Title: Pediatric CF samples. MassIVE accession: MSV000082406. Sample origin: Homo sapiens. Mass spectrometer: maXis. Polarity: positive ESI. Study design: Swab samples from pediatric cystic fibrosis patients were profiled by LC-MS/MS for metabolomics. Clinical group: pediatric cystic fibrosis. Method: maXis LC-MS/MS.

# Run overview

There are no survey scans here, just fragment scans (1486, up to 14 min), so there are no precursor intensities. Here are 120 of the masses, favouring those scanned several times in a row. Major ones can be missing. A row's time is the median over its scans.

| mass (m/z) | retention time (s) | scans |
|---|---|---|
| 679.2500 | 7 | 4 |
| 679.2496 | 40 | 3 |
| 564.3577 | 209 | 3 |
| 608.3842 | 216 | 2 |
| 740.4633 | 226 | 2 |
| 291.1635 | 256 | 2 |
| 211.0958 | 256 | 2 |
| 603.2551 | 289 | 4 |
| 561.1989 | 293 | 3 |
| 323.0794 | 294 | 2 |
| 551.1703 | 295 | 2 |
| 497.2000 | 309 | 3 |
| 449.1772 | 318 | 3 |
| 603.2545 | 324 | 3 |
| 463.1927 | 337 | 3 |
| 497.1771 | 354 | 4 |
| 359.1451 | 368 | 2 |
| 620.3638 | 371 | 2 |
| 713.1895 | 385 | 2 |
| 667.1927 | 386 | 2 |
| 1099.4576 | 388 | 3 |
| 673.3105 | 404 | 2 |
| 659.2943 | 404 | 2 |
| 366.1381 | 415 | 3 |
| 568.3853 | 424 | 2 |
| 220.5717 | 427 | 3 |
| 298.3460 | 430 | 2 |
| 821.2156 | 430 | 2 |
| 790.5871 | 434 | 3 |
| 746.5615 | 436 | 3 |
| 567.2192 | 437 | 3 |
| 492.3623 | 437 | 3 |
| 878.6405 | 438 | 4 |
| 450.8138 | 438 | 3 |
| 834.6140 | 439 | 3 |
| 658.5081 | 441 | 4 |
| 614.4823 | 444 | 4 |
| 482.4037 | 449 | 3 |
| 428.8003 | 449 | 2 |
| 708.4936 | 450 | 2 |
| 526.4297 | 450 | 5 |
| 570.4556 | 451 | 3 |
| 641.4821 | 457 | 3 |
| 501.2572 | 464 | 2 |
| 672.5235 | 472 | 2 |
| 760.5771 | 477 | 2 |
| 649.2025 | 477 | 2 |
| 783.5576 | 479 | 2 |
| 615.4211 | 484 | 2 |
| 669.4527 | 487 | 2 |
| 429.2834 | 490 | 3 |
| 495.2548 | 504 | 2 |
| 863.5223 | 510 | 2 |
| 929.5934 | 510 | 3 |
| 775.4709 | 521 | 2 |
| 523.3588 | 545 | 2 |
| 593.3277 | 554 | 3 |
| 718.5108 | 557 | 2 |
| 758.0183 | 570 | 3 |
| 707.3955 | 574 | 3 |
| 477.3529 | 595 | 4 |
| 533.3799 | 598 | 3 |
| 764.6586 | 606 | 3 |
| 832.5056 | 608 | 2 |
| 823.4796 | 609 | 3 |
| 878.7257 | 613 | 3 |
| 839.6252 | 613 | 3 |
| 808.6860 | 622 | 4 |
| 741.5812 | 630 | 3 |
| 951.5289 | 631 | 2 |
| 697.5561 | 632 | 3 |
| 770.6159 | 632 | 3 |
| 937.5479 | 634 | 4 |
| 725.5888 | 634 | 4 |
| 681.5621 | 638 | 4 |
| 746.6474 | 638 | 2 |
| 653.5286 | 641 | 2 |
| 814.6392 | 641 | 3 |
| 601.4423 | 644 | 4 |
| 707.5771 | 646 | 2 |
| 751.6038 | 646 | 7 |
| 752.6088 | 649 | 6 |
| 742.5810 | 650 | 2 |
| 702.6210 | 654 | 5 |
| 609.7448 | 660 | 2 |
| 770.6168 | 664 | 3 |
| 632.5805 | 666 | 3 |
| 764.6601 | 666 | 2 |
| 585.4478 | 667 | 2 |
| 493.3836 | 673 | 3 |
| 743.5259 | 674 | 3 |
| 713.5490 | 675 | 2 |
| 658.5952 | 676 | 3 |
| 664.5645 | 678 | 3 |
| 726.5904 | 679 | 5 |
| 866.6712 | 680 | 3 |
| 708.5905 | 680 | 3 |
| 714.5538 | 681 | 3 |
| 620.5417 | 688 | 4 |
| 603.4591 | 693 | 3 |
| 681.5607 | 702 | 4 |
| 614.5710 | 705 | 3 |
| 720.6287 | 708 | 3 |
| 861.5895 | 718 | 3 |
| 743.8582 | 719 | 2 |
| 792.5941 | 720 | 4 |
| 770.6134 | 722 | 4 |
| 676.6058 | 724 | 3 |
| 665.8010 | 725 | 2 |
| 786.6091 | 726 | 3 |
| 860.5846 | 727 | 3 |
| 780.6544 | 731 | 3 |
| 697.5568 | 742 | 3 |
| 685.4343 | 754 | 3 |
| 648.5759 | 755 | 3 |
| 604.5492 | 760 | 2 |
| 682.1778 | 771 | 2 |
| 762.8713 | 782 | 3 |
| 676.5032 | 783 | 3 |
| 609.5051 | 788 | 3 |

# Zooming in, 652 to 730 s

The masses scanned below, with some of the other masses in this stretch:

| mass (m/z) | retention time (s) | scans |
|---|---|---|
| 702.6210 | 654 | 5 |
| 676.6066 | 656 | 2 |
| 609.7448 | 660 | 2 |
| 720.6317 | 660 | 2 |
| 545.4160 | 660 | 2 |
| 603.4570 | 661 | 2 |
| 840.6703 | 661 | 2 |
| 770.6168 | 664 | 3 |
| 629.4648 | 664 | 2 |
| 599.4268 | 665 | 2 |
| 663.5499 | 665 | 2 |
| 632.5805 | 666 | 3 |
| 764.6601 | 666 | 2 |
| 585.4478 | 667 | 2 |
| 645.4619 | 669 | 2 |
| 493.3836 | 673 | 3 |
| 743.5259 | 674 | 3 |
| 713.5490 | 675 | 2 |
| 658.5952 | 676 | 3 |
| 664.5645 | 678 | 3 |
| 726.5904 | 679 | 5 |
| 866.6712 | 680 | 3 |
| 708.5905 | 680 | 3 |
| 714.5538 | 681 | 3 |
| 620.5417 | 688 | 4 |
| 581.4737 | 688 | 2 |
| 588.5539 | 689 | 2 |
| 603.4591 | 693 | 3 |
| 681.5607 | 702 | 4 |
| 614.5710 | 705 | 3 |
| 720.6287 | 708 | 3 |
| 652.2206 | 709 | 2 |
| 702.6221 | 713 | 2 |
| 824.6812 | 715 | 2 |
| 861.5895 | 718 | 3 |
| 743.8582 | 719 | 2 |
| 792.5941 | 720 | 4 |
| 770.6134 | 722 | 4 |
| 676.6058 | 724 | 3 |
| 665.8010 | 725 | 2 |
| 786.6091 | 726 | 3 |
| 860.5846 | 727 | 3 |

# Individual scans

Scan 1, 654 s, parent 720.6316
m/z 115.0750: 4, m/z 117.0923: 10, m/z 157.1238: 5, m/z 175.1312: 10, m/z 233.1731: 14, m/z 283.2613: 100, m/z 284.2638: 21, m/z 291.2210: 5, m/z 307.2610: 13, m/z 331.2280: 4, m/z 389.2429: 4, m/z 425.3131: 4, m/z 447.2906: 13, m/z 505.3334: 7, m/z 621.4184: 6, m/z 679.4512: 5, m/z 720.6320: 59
Tentatively CCCCCCCCCCCCCCCC(=O)OCCOCCOCCOCCOCCOCCOCCCCCCCCCCCCC or a related isomer (C41H82O8, [M+NH4]+). A better scan would help confirm this. (p = 0.59).
Peak assignments:
  m/z 115.0750 C6H11O2+
  m/z 233.1731 C12H25O4+
  m/z 283.2613 C18H35O2+
  m/z 307.2610 C20H35O2+
  m/z 720.6320 C41H86NO8+ precursor

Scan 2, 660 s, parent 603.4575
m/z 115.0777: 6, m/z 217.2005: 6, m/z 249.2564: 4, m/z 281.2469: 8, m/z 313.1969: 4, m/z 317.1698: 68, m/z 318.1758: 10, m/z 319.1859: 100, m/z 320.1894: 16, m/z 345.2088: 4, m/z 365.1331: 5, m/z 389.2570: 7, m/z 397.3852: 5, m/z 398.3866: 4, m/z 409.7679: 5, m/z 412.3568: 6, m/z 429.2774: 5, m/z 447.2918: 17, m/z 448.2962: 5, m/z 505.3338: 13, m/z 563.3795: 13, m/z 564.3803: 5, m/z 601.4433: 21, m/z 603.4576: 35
Tentative composition C35H64NaO6+. (p = 0.60).
Peak assignments:
  m/z 249.2564 C18H33+
  m/z 281.2469 C18H33O2+
  m/z 313.1969 C15H30NaO5+
  m/z 317.1698 C17H26NaO4+
  m/z 319.1859 C17H28NaO4+
  m/z 603.4576 C35H64NaO6+ precursor
Chance of each structure for C35H64O6 [M+Na]+:
  Giganin, CCCCCCCCCCCCCCC(O)C(O)CCC=CCCC(O)CCCCCC(O)CC1=CC(C)OC1=O: 0.10
  Murisolin, CCCCCCCCCCCCC(O)C1CCC(C(O)CCCCCCCCCCC(O)CC2=CC(C)OC2=O)O1: 0.05
  CCCCCCCCCCCCCCC(O)C1CC(O)C(CCCCCCCCCC(O)CC2=CC(C)OC2=O)O1: 0.04
  Corossoline, CCCCCCCCCCCCC(O)C1CCC(C(O)CCCCC(O)CCCCCCCC2=CC(C)OC2=O)O1: 0.04
  Longifolicin, CCCCCCCCCCCCCCC(O)C1CCC(C(O)CCC(O)CCCCCCCC2=CC(C)OC2=O)O1: 0.03
  other: 0.74

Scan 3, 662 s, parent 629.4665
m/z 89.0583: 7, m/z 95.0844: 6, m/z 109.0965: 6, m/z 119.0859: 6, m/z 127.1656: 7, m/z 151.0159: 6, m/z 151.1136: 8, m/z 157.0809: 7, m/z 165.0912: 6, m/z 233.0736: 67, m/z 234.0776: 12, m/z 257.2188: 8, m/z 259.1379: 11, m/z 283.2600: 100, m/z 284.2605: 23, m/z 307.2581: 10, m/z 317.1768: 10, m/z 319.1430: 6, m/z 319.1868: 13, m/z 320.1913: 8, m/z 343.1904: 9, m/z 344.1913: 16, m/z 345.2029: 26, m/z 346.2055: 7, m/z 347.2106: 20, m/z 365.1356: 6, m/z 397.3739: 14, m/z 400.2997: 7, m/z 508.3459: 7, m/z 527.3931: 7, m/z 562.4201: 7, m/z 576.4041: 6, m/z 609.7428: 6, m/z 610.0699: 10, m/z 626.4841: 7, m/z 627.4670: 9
Fragments with one fitting formula: 165.0912 C10H13O2+, 119.0859 C9H11+, 95.0844 C7H11+.

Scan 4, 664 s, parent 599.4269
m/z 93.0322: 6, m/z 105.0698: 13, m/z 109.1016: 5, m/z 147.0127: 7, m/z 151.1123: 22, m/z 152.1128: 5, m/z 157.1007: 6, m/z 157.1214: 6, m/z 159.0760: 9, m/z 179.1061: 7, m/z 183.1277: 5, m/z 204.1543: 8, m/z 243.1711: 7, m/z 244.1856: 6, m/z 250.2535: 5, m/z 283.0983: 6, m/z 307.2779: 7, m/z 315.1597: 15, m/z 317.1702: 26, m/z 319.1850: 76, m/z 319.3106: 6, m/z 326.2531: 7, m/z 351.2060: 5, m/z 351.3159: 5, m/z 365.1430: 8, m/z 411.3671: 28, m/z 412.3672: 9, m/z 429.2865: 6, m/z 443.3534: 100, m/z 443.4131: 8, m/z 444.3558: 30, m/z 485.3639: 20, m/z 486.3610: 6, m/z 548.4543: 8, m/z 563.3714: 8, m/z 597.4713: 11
Fragments with one fitting formula: 159.0760 C6H11N2O3+, 157.1007 C12H13+, 105.0698 C8H9+.

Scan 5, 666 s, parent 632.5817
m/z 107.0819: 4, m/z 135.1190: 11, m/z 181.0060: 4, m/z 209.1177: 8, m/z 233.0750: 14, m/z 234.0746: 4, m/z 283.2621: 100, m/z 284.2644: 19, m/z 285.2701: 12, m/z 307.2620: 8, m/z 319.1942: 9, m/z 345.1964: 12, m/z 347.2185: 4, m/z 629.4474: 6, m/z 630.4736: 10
C37H78NO6+; most likely C37H74O6 as [M+NH4]+. No structure assigned. (p = 0.91). Class: Fatty Acyls. A better scan would help confirm this.
Peak assignments:
  m/z 209.1177 C12H17O3+
  m/z 283.2621 C18H35O2+
  m/z 307.2620 C20H35O2+
Chance of each structure for C37H74O6 [M+NH4]+:
  CCCCCCCCCCCCCCCC(=O)OCCOCCOCCOCCOCCCCCCCCCCCCC: 0.45
  other: 0.55

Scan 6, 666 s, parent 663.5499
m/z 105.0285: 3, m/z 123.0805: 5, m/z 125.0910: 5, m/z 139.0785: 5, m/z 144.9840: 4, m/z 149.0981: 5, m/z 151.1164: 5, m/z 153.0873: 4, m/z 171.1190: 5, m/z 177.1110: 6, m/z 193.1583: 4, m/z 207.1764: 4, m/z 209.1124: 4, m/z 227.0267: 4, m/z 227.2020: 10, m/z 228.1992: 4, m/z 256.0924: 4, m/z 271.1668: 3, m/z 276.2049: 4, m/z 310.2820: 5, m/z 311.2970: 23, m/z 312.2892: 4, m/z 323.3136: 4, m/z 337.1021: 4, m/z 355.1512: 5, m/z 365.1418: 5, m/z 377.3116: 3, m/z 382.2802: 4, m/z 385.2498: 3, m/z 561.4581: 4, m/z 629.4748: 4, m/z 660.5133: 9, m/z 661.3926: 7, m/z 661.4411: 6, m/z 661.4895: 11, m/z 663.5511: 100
Tentative composition C41H75O6+. A better scan would help confirm this.

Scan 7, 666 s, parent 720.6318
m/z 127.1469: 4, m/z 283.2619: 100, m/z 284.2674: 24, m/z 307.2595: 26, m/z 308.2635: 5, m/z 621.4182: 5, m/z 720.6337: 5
Tentatively CCCCCCCCCCCCCCCC(=O)OCCOCCOCCOCCOCCOCCOCCCCCCCCCCCCC or a related isomer (C41H82O8, [M+NH4]+). (p = 0.61).
Peak assignments:
  m/z 127.1469 C9H19+
  m/z 283.2619 C18H35O2+
  m/z 720.6337 C41H86NO8+ precursor

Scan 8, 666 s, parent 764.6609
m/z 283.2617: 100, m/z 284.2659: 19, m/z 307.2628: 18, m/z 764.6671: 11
Tentative composition C43H90NO9+. (p = 0.66).
Peak assignments:
  m/z 283.2617 C18H35O2+
  m/z 307.2628 C20H35O2+
  m/z 764.6671 C43H90NO9+ precursor
Chance of each structure for C43H86O9 [M+NH4]+:
  CCCCCCCCCCCCCCCC(=O)OCCOCCOCCOCCOCCOCCOCCOCCCCCCCCCCCCC: 0.48
  other: 0.52

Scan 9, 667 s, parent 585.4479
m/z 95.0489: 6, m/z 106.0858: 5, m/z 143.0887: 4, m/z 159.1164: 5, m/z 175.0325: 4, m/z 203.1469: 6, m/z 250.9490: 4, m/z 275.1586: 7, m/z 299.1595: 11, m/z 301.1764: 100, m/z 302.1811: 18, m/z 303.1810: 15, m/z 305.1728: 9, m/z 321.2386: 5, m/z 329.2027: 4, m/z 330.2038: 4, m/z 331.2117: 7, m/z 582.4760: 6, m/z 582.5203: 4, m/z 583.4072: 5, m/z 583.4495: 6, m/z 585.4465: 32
Fragments with one fitting formula: 159.1164 C12H15+, 106.0858 C4H12NO2+, 95.0489 C6H7O+.

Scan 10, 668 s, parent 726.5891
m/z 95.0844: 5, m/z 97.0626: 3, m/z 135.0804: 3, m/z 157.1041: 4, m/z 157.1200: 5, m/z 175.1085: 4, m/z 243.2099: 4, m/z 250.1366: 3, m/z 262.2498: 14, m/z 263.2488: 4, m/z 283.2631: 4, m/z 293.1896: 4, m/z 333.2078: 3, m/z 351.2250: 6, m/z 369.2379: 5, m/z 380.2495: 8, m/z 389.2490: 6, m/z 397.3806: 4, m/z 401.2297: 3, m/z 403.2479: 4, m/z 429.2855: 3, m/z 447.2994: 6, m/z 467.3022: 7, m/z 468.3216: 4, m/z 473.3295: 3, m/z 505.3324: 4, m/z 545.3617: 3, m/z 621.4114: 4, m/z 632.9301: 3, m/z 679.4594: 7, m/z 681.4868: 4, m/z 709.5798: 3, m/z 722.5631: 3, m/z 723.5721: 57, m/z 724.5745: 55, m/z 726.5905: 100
Tentative composition C42H80NO8+. A better scan would help confirm this.

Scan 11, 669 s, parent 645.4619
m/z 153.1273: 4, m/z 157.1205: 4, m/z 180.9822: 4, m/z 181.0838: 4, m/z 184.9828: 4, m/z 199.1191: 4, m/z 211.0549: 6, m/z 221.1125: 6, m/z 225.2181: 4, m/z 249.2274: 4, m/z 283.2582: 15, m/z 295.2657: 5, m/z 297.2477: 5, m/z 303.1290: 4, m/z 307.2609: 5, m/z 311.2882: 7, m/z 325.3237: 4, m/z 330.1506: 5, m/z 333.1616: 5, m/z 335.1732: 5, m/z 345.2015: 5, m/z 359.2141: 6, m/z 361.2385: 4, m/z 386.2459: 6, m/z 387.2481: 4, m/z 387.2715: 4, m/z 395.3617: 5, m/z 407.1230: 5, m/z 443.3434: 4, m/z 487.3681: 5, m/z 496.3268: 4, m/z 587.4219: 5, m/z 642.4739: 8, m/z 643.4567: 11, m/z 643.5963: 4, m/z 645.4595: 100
Fragments with one fitting formula: 153.1273 C10H17O+.

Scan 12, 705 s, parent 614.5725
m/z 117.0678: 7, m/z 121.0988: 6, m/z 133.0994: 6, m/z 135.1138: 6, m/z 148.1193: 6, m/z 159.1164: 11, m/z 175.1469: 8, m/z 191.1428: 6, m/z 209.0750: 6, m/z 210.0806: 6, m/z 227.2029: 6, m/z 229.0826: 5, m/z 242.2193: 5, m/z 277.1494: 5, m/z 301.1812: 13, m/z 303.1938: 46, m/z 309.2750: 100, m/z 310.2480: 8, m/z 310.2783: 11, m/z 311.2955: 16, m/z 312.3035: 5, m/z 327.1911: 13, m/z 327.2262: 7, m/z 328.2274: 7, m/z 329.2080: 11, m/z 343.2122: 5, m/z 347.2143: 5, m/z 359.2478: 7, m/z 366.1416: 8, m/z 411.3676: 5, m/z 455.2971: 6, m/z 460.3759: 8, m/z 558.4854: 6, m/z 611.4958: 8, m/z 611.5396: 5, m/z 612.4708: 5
Tentative composition C37H76NO5+. A better scan would help confirm this. Much of the strong signal is not assigned to this ion.

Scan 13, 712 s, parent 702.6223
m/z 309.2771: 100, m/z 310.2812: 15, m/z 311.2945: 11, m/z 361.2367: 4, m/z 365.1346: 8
Tentative composition C41H84NO7+. (p = 0.55).
Peak assignments:
  m/z 309.2771 C20H37O2+
  m/z 311.2945 C20H39O2+

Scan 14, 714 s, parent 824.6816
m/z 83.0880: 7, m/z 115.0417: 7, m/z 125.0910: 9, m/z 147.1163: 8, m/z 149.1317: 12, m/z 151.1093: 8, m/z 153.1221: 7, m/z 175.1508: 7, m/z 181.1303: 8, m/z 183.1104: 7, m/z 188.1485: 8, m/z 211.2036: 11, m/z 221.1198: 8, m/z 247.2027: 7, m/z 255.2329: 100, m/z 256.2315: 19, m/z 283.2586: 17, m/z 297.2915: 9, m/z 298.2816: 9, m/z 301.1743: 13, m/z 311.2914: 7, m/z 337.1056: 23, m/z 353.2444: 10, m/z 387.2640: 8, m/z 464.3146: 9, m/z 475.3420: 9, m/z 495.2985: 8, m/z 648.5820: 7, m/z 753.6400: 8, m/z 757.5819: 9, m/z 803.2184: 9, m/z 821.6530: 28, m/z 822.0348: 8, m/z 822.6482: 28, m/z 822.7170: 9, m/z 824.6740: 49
Fragments with one fitting formula: 149.1317 C11H17+, 147.1163 C11H15+.

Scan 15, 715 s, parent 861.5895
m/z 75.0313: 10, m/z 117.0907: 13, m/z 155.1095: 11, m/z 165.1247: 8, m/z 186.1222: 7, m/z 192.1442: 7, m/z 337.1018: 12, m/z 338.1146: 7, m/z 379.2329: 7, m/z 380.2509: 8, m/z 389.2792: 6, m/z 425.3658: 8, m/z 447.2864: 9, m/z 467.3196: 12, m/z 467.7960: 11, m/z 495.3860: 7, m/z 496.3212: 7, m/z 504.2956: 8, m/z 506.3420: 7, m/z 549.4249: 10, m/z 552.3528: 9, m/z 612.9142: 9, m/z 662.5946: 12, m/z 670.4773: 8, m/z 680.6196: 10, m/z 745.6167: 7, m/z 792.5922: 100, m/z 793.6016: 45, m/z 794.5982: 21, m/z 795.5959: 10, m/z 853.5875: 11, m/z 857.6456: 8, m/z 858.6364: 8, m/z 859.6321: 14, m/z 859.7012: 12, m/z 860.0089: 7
Fragments with one fitting formula: 117.0907 C6H13O2+.

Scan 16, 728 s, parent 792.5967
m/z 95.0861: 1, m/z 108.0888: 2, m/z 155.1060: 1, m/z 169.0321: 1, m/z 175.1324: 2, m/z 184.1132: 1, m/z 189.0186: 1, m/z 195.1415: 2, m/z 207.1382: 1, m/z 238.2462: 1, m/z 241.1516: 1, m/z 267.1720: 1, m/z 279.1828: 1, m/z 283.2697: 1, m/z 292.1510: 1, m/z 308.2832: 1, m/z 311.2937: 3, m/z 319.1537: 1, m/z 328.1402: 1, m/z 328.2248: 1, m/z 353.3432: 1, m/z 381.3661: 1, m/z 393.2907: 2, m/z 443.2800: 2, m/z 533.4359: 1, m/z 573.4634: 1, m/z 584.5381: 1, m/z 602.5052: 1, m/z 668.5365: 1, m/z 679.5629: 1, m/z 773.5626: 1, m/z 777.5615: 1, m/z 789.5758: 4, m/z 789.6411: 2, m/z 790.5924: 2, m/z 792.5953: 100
Ion formula C44H83NNaO9+; adduct and structure open. Another ion of the same compound would help confirm this.

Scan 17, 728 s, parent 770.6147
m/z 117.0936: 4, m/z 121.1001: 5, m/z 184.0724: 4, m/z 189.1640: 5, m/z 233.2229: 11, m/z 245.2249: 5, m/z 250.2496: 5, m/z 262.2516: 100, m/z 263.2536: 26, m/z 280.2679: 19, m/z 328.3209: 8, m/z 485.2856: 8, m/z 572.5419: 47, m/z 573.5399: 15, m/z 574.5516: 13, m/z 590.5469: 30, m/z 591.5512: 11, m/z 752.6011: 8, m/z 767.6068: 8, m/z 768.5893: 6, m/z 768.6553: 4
Lipid HexCer 38:2;O3 (C44H83NO9, [M+H]+); chains and positions are not fixed. (p = 0.96).
Peak assignments:
  m/z 121.1001 C9H13+
  m/z 189.1640 C14H21+
  m/z 245.2249 C18H29+
  m/z 262.2516 C18H32N+
  m/z 328.3209 C20H42NO2+
  m/z 573.5399 C42H69+
  m/z 574.5516 C38H72NO2+
  m/z 590.5469 C38H72NO3+
  m/z 752.6011 C44H82NO8+

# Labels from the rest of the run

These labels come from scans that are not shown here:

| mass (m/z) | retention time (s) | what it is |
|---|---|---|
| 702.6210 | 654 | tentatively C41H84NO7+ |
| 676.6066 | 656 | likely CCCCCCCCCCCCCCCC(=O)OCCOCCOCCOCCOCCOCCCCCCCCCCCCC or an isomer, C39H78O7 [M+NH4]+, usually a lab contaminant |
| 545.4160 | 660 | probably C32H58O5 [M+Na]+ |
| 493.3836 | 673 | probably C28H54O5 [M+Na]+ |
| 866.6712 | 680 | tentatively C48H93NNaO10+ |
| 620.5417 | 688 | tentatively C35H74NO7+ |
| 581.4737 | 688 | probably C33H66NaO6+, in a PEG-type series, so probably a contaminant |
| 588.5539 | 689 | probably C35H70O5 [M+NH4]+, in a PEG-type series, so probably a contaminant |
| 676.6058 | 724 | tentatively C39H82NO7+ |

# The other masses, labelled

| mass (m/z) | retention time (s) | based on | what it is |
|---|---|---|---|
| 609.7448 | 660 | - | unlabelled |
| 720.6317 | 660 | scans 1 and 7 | tentatively CCCCCCCCCCCCCCCC(=O)OCCOCCOCCOCCOCCOCCOCCCCCCCCCCCCC or an isomer, C41H82O8 [M+NH4]+, usually a lab contaminant |
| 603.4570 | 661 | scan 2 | tentatively C35H64NaO6+ |
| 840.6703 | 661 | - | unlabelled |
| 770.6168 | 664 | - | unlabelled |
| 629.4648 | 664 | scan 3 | unlabelled |
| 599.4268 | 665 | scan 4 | unlabelled |
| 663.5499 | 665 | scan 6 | tentatively C41H75O6+ |
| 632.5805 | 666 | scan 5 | probably C37H74O6 [M+NH4]+, in a PEG-type series, so probably a contaminant |
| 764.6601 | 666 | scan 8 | tentatively C43H90NO9+, in a PEG-type series, so probably a contaminant |
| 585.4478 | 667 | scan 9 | unlabelled |
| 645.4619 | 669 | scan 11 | unlabelled |
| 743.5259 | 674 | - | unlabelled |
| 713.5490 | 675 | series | probably an ethoxylated polymer, one of a series 44.026 Da apart in neutral mass |
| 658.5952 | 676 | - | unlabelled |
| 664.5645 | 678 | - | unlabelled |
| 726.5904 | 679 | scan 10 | tentatively C42H80NO8+ |
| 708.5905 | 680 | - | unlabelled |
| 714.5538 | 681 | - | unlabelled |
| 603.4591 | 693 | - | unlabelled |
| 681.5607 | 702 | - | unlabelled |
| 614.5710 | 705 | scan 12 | tentatively C37H76NO5+ (the spectrum may be mixed) |
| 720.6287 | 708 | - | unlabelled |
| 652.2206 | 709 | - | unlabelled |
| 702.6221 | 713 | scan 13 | tentatively C41H84NO7+ |
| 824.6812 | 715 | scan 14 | unlabelled |
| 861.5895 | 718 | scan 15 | unlabelled |
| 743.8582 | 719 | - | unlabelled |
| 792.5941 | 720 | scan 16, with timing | probably [M+Na]+ of the molecule that gives 770.6134 (HexCer 38:2;O3) |
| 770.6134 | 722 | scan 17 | HexCer 38:2;O3, C44H83NO9 [M+H]+ |
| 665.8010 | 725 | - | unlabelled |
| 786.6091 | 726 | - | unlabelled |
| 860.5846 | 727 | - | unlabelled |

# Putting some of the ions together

- At 722 s, 2 masses probably come from one molecule, HexCer 38:2;O3 (C44H83NO9): 770.6134 [M+H]+ and 792.5941 [M+Na]+.